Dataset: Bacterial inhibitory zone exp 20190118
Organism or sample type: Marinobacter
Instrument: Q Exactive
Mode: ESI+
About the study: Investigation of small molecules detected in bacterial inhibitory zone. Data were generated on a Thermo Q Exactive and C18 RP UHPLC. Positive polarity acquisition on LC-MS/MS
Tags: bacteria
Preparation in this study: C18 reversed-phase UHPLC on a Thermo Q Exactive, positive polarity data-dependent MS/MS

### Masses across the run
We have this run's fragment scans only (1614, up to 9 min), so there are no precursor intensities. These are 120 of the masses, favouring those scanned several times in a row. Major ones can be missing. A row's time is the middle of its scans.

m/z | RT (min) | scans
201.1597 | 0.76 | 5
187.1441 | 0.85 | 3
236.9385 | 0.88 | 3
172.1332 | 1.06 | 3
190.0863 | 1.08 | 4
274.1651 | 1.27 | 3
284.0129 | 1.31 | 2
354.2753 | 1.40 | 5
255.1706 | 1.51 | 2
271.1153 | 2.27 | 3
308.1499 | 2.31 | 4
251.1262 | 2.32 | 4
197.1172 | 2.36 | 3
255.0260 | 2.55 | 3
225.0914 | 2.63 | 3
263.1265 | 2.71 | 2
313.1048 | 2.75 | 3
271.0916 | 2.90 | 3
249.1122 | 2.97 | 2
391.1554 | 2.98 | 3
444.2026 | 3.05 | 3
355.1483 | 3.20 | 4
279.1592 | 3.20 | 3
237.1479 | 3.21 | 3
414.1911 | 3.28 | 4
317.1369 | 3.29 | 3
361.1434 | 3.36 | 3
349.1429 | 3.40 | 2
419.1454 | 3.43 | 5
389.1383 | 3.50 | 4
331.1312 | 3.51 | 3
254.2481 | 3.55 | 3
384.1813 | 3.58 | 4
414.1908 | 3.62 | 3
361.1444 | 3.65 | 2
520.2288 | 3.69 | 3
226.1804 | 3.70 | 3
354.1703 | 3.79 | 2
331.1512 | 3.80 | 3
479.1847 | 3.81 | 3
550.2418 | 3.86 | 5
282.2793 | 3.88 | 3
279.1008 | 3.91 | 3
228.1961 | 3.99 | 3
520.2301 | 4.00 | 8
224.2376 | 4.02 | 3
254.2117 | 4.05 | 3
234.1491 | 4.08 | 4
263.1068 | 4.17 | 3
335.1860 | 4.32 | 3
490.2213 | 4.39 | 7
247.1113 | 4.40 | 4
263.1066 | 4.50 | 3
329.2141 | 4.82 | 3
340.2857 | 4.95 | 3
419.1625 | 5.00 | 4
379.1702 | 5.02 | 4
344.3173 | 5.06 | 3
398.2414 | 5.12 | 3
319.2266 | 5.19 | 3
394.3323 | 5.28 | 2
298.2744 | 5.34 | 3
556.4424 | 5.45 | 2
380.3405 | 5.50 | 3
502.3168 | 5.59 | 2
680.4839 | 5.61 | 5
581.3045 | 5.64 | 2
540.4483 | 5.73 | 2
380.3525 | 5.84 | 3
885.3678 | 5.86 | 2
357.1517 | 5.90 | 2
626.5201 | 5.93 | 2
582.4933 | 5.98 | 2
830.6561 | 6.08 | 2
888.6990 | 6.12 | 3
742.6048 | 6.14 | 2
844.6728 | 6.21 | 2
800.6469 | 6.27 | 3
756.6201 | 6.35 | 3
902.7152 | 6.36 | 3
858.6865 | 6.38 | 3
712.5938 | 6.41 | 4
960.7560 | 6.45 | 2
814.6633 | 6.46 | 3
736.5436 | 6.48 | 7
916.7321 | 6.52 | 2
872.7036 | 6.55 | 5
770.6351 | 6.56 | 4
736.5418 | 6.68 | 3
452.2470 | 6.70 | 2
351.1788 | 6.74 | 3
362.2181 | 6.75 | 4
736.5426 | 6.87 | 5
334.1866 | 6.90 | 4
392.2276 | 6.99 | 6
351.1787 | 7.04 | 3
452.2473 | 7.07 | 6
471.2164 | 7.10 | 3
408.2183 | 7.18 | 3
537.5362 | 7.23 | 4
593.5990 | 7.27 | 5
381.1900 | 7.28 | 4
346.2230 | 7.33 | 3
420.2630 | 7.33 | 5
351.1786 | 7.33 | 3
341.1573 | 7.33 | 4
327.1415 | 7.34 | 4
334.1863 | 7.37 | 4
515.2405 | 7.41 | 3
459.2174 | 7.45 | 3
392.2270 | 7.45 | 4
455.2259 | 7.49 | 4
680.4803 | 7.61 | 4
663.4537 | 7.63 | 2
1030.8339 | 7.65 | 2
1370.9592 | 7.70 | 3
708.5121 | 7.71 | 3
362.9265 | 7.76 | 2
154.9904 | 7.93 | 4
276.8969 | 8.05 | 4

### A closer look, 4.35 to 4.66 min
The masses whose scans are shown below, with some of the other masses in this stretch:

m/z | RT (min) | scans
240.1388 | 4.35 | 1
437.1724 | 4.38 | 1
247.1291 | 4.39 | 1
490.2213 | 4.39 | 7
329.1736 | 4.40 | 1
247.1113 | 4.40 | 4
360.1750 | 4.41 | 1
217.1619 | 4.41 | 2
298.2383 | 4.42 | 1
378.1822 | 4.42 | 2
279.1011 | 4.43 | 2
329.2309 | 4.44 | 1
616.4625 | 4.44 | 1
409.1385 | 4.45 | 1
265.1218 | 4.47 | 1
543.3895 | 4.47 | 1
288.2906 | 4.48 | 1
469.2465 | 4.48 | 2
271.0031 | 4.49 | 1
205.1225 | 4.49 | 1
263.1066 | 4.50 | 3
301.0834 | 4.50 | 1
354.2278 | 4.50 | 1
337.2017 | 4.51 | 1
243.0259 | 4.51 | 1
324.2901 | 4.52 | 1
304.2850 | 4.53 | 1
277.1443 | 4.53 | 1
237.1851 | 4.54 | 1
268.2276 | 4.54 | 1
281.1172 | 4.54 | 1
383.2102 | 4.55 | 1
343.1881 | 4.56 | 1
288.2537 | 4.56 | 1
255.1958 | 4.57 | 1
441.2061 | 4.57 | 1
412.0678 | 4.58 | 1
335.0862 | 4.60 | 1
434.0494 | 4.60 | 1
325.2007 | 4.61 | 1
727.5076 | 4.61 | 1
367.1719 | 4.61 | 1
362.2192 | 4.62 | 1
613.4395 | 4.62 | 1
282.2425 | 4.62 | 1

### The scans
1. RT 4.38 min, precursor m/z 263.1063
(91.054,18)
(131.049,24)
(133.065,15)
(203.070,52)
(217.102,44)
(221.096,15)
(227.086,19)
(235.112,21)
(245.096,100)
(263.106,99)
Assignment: Likely formula C18H14O2 ([M+H]+, ion C18H15O2+). Confidence 0.82.
Assigned peaks:
- 263.106 precursor
- 245.096 C18H13O+
- 235.112 C17H15O+
- 227.086 C18H11+
- 221.096 C16H13O+
- 217.102 C17H13+
- 133.065 C9H9O+
- 131.049 C9H7O+
- 91.054 C7H7+

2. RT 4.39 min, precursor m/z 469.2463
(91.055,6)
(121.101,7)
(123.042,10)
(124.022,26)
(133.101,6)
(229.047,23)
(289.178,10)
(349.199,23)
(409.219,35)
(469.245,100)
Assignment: Low-mass fragments fit 133.101 C10H13+, 121.101 C9H13+, 91.055 C7H7+.

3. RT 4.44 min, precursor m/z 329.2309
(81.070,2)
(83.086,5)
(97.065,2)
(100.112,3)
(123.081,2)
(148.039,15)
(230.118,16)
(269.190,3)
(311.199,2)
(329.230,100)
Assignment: Low-mass fragments fit 100.112 C6H14N+, 83.086 C6H11+, 81.070 C6H9+.

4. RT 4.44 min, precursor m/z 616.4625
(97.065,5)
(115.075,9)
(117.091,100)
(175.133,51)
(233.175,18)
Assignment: PPG (10), CC(O)COC(C)COC(C)COC(C)COC(C)COC(C)COC(C)COC(C)COC(C)COC(C)CO or a close isomer (C30H62O11, [M+NH4]+). Confidence 0.95. Likely class: Organooxygen compounds.
Assigned peaks:
- 233.175 C12H25O4+
- 175.133 C9H19O3+
- 117.091 C6H13O2+
- 115.075 C6H11O2+
- 97.065 C6H9O+
Chance of each structure for C30H62O11 [M+NH4]+:
- PPG (10), CC(O)COC(C)COC(C)COC(C)COC(C)COC(C)COC(C)COC(C)COC(C)COC(C)CO, p=0.48
- CC(O)COC(C)COC(C)COC(C)COC(C)COCC(C)OCC(C)OCC(C)OCC(C)OCC(C)O, p=0.10
- none of these, p=0.42

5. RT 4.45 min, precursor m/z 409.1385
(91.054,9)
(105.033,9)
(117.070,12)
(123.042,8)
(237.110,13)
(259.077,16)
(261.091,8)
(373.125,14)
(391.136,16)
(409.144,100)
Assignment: Low-mass fragments fit 117.070 C9H9+, 91.054 C7H7+.

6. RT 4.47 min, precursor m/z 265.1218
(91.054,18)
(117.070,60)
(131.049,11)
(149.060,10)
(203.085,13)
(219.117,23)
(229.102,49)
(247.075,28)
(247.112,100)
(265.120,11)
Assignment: Composition C18H17O2+; not identified further. Confidence 1.00.
Assigned peaks:
- 265.120 precursor
- 247.112 C18H15O+
- 229.102 C18H13+
- 219.117 C17H15+
- 203.085 C16H11+
- 149.060 C9H9O2+
- 131.049 C9H7O+
- 117.070 C9H9+
- 91.054 C7H7+

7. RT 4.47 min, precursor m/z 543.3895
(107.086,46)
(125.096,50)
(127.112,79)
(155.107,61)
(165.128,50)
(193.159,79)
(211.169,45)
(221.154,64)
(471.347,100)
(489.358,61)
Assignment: Likely formula C30H54O8 ([M+H]+, ion C30H55O8+). Confidence 0.93. Likely class: Prenol lipids.
Assigned peaks:
- 489.358 C30H49O5+
- 471.347 C30H47O4+
- 221.154 C14H21O2+
- 211.169 C13H23O2+
- 193.159 C13H21O+
- 165.128 C11H17O+
- 155.107 C9H15O2+
- 127.112 C8H15O+
- 125.096 C8H13O+
- 107.086 C8H11+

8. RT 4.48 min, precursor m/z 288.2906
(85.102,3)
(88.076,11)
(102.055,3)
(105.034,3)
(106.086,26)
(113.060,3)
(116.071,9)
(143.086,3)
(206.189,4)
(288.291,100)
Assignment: Ion formula probably C17H38NO2+. Confidence 0.66.
Assigned peaks:
- 288.291 precursor
- 106.086 C4H12NO2+
- 88.076 C4H10NO+
- 85.102 C6H13+
Chance of each structure for C17H34O2 [M+NH4]+:
- Methyl hexadecanoate, CCCCCCCCCCCCCCCC(=O)OC, p=0.24
- FA 17:0, CCCCCCCCCCCCCCCCC(=O)O, p=0.06
- none of these, p=0.70

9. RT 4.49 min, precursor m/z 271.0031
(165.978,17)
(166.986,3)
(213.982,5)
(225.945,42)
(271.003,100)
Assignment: Reads as inorganic or metal-containing ion. Confidence 0.80.

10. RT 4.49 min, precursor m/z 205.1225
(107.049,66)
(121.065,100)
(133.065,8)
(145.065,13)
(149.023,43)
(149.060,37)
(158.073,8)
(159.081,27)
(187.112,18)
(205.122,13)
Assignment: Composition C13H17O2+; not identified further. Confidence 1.00.
Assigned peaks:
- 205.122 precursor
- 187.112 C13H15O+
- 159.081 C11H11O+
- 149.060 C9H9O2+
- 145.065 C10H9O+
- 133.065 C9H9O+
- 121.065 C8H9O+
- 107.049 C7H7O+

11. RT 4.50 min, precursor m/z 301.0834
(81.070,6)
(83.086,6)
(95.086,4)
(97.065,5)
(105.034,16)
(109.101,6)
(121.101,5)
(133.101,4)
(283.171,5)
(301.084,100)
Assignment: Composition C18H14NaO3+; not identified further. This ion alone may not settle the call.

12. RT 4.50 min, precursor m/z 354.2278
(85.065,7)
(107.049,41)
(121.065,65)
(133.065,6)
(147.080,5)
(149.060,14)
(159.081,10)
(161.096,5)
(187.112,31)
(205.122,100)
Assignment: Likely formula C19H28O5 ([M+NH4]+, ion C19H32NO5+). Confidence 0.87.
Assigned peaks:
- 205.122 C13H17O2+
- 187.112 C13H15O+
- 161.096 C11H13O+
- 159.081 C11H11O+
- 149.060 C9H9O2+
- 147.080 C10H11O+
- 133.065 C9H9O+
- 121.065 C8H9O+
- 107.049 C7H7O+
- 85.065 C5H9O+

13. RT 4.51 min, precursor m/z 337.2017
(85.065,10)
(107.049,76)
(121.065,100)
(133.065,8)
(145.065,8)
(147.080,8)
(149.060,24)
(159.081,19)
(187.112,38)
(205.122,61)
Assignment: Elutes with scan 12, and together they fit one molecule, C19H28O5, as [M+NH4]+ there and [M+H]+ here. So this ion is probably C19H29O5+.
Assigned peaks:
- 205.122 C13H17O2+
- 187.112 C13H15O+
- 159.081 C11H11O+
- 149.060 C9H9O2+
- 147.080 C10H11O+
- 145.065 C10H9O+
- 133.065 C9H9O+
- 121.065 C8H9O+
- 107.049 C7H7O+
- 85.065 C5H9O+

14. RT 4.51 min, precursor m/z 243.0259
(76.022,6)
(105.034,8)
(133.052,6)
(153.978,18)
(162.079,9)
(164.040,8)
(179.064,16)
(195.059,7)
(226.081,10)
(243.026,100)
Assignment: Likely formula C9H10N2O2S2 ([M+H]+, ion C9H11N2O2S2+). Confidence 0.84.
Assigned peaks:
- 243.026 precursor
- 195.059 C9H11N2OS+
- 179.064 C9H11N2S+
- 164.040 C8H8N2S+•
- 162.079 C9H10N2O+•
- 153.978 C6H4NS2+
- 133.052 C8H7NO+•
- 105.034 C7H5O+
- 76.022 C2H6NS+

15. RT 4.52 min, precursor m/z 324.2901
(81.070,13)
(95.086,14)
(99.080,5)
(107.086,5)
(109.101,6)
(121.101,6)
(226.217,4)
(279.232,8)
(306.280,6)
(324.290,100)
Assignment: Composition C20H38NO2+; not identified further. Confidence 0.98.
Assigned peaks:
- 324.290 precursor
- 306.280 C20H36NO+
- 279.232 C18H31O2+
- 226.217 C14H28NO+
- 121.101 C9H13+
- 109.101 C8H13+
- 107.086 C8H11+
- 99.080 C6H11O+
- 95.086 C7H11+
- 81.070 C6H9+

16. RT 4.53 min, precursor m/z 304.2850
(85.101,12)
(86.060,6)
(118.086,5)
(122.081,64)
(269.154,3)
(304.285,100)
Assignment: Likely formula C17H37NO3 ([M+H]+, ion C17H38NO3+). Confidence 0.77.
Assigned peaks:
- 304.285 precursor
- 122.081 C4H12NO3+
- 118.086 C5H12NO2+
- 86.060 C4H8NO+
- 85.101 C6H13+
Chance of each structure for C17H37NO3 [M+H]+:
- N,N-bis(2-hydroxyethyl)tridecan-1-amine oxide, CCCCCCCCCCCCC[N+]([O-])(CCO)CCO, p=0.46
- none of these, p=0.54

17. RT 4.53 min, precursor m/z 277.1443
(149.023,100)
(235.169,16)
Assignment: Composition C16H21O4+; not identified further. Confidence 0.98. Likely class: Benzene and substituted derivatives.
Assigned peaks:
- 149.023 C8H5O3+

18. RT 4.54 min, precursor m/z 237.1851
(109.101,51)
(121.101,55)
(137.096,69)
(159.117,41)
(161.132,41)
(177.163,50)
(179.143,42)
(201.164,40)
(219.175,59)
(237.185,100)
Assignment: Composition C15H25O2+; not identified further. Confidence 1.00. Likely class: Prenol lipids.
Assigned peaks:
- 237.185 precursor
- 219.175 C15H23O+
- 201.164 C15H21+
- 179.143 C12H19O+
- 177.163 C13H21+
- 161.132 C12H17+
- 159.117 C12H15+
- 137.096 C9H13O+
- 121.101 C9H13+
- 109.101 C8H13+

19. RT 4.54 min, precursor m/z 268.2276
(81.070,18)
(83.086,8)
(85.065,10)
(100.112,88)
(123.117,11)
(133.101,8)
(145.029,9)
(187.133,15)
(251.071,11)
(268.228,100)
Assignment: Composition C16H30NO2+; not identified further. Confidence 1.00.
Assigned peaks:
- 268.228 precursor
- 133.101 C10H13+
- 123.117 C9H15+
- 100.112 C6H14N+
- 85.065 C5H9O+
- 83.086 C6H11+
- 81.070 C6H9+

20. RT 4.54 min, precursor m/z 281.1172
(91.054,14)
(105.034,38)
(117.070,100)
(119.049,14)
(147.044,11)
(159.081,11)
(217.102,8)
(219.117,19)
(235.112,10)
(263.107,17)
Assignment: Composition C18H17O3+; not identified further. Confidence 0.97.
Assigned peaks:
- 263.107 C18H15O2+
- 235.112 C17H15O+
- 219.117 C17H15+
- 217.102 C17H13+
- 159.081 C11H11O+
- 147.044 C9H7O2+
- 119.049 C8H7O+
- 117.070 C9H9+
- 105.034 C7H5O+
- 91.054 C7H7+

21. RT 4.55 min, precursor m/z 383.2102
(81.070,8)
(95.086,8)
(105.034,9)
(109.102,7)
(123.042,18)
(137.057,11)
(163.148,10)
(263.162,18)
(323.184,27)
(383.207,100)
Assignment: Low-mass fragments fit 163.148 C12H19+, 109.102 C8H13+, 95.086 C7H11+, 81.070 C6H9+.

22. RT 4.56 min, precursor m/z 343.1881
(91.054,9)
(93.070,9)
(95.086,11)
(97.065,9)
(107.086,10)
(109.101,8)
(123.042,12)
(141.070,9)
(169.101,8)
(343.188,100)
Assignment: Likely formula C19H28O4 ([M+Na]+, ion C19H28NaO4+). This ion alone may not settle the call. Confidence 0.79.
Assigned peaks:
- 343.188 precursor
- 169.101 C13H13+
- 141.070 C11H9+
- 123.042 C5H8NaO2+
- 109.101 C8H13+
- 107.086 C8H11+
- 97.065 C6H9O+
- 95.086 C7H11+
- 93.070 C7H9+
- 91.054 C7H7+

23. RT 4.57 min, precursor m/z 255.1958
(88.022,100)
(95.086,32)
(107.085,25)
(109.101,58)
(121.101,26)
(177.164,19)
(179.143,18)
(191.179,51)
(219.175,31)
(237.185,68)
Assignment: Composition C15H27O3+; not identified further. Confidence 1.00.
Assigned peaks:
- 237.185 C15H25O2+
- 219.175 C15H23O+
- 191.179 C14H23+
- 179.143 C12H19O+
- 177.164 C13H21+
- 121.101 C9H13+
- 109.101 C8H13+
- 107.085 C8H11+
- 95.086 C7H11+

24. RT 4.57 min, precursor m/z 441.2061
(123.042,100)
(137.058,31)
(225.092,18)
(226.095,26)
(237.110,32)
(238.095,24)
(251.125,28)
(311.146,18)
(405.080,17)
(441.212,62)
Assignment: Ion formula probably C20H34NaO9+. A better scan would help confirm this. Confidence 0.73.
Assigned peaks:
- 441.212 precursor
- 311.146 C14H24NaO6+
- 251.125 C12H20NaO4+
- 237.110 C11H18NaO4+
- 225.092 C15H13O2+
- 137.058 C6H10NaO2+
- 123.042 C5H8NaO2+

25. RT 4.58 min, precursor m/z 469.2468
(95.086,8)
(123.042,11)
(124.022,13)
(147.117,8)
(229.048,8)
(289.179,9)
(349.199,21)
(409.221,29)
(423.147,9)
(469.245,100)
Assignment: Low-mass fragments fit 147.117 C11H15+, 95.086 C7H11+.

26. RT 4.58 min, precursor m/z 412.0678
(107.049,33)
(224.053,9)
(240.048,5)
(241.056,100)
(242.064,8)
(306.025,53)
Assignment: Ion formula probably C21H18NO4S2+. Confidence 0.62.
Assigned peaks:
- 306.025 C14H12NO3S2+
- 242.064 C14H12NOS+
- 241.056 C14H11NOS+•
- 240.048 C14H10NOS+
- 224.053 C14H10NS+
- 107.049 C7H7O+

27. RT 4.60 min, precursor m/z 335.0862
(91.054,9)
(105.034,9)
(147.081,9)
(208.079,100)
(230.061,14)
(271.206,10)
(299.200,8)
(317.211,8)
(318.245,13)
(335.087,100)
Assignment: Low-mass fragments fit 91.054 C7H7+.

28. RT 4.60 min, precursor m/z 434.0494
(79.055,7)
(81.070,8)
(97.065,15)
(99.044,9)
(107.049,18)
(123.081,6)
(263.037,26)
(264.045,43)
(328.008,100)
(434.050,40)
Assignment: Formula candidates: C14H16N3O11S+, score 0.12. Low-mass fragments fit 81.070 C6H9+, 79.055 C6H7+.

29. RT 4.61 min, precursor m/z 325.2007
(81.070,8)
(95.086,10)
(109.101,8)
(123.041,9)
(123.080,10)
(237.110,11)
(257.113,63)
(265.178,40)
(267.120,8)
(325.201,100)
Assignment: Low-mass fragments fit 109.101 C8H13+, 95.086 C7H11+, 81.070 C6H9+.

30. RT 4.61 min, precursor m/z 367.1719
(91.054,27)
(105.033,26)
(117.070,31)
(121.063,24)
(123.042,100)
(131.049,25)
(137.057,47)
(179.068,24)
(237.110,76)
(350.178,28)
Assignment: Likely formula C17H28O7 ([M+Na]+, ion C17H28NaO7+). A better scan would help confirm this. Confidence 0.77.
Assigned peaks:
- 237.110 C11H18NaO4+
- 179.068 C8H12NaO3+
- 137.057 C6H10NaO2+
- 131.049 C9H7O+
- 123.042 C5H8NaO2+
- 121.063 C6H10NaO+
- 117.070 C9H9+
- 105.033 C7H5O+
- 91.054 C7H7+

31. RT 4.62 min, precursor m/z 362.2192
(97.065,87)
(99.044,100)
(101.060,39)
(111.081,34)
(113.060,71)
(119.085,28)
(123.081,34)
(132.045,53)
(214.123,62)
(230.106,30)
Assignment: Ion formula probably C17H32NO7+. A better scan would help confirm this. Confidence 0.85.
Assigned peaks:
- 214.123 C14H16NO+
- 123.081 C8H11O+
- 119.085 C9H11+
- 113.060 C6H9O2+
- 111.081 C7H11O+
- 101.060 C5H9O2+
- 99.044 C5H7O2+
- 97.065 C6H9O+

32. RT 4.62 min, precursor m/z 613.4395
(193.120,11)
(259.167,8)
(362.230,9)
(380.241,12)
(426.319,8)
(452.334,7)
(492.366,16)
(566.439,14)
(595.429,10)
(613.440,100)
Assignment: Mass differences fit H2O to 595.429.

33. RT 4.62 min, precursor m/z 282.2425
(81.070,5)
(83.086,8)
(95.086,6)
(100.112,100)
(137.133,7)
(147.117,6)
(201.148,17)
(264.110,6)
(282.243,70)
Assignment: Ion formula probably C17H32NO2+. Confidence 0.85.
Assigned peaks:
- 282.243 precursor
- 147.117 C11H15+
- 137.133 C10H17+
- 100.112 C6H14N+
- 95.086 C7H11+
- 83.086 C6H11+
- 81.070 C6H9+

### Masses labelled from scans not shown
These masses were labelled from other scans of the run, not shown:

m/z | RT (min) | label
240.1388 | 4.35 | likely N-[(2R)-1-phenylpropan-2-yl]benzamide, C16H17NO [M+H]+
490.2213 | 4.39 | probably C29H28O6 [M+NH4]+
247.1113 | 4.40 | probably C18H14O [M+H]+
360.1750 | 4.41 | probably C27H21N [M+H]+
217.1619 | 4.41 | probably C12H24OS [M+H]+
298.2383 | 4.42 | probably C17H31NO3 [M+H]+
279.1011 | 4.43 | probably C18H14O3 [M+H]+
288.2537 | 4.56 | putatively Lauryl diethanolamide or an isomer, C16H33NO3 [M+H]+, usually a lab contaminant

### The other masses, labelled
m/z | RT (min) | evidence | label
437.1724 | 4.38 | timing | probably [M+H-2H2O]+ of the molecule that gives 490.2213 (C29H28O6)
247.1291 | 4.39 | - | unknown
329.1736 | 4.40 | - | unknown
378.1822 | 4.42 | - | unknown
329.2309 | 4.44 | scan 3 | unknown
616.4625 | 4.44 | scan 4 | PPG (10) or an isomer, C30H62O11 [M+NH4]+, usually a lab contaminant
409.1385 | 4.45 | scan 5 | unknown
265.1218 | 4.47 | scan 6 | C18H17O2+
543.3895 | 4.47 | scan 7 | probably C30H54O8 [M+H]+
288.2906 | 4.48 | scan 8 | tentatively C17H38NO2+
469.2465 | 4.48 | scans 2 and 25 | unknown
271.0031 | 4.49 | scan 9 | probably an inorganic or metal-containing ion
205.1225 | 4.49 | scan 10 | C13H17O2+
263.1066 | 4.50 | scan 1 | probably C18H14O2 [M+H]+
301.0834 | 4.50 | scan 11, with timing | probably [M+Na]+ of the molecule that gives 279.1011 (C18H14O3)
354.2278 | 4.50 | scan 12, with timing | probably [M+NH4]+ of the molecule that gives 337.2017 (C19H28O5)
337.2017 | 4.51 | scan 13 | probably C19H28O5 [M+H]+
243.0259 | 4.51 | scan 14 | probably C9H10N2O2S2 [M+H]+
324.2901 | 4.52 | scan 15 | C20H38NO2+
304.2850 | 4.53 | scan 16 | probably C17H37NO3 [M+H]+
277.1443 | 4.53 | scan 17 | C16H21O4+
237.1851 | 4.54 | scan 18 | C15H25O2+
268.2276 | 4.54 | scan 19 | C16H30NO2+
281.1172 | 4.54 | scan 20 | C18H17O3+
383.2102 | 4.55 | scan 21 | unknown
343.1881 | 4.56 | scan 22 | probably C19H28O4 [M+Na]+
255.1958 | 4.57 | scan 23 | C15H27O3+
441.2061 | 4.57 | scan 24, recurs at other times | tentatively C20H34NaO9+ (perhaps background, or a peak's tail)
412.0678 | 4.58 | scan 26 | tentatively C21H18NO4S2+
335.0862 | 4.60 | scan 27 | unknown
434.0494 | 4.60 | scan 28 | unknown
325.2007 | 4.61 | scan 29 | unknown
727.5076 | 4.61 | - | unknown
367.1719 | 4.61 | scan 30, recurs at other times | probably C17H28O7 [M+Na]+ (perhaps background, or a peak's tail)
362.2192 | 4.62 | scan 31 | tentatively C17H32NO7+
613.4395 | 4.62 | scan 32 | unknown
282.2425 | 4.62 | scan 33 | tentatively C17H32NO2+

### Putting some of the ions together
- At 4.39 min, 2 masses probably come from one molecule, C29H28O6: 490.2213 [M+NH4]+ and 437.1724 [M+H-2H2O]+.
- At 4.43 min, 2 masses probably come from one molecule, C18H14O3: 279.1011 [M+H]+ and 301.0834 [M+Na]+.
- At 4.51 min, 2 masses probably come from one molecule, C19H28O5: 337.2017 [M+H]+ and 354.2278 [M+NH4]+.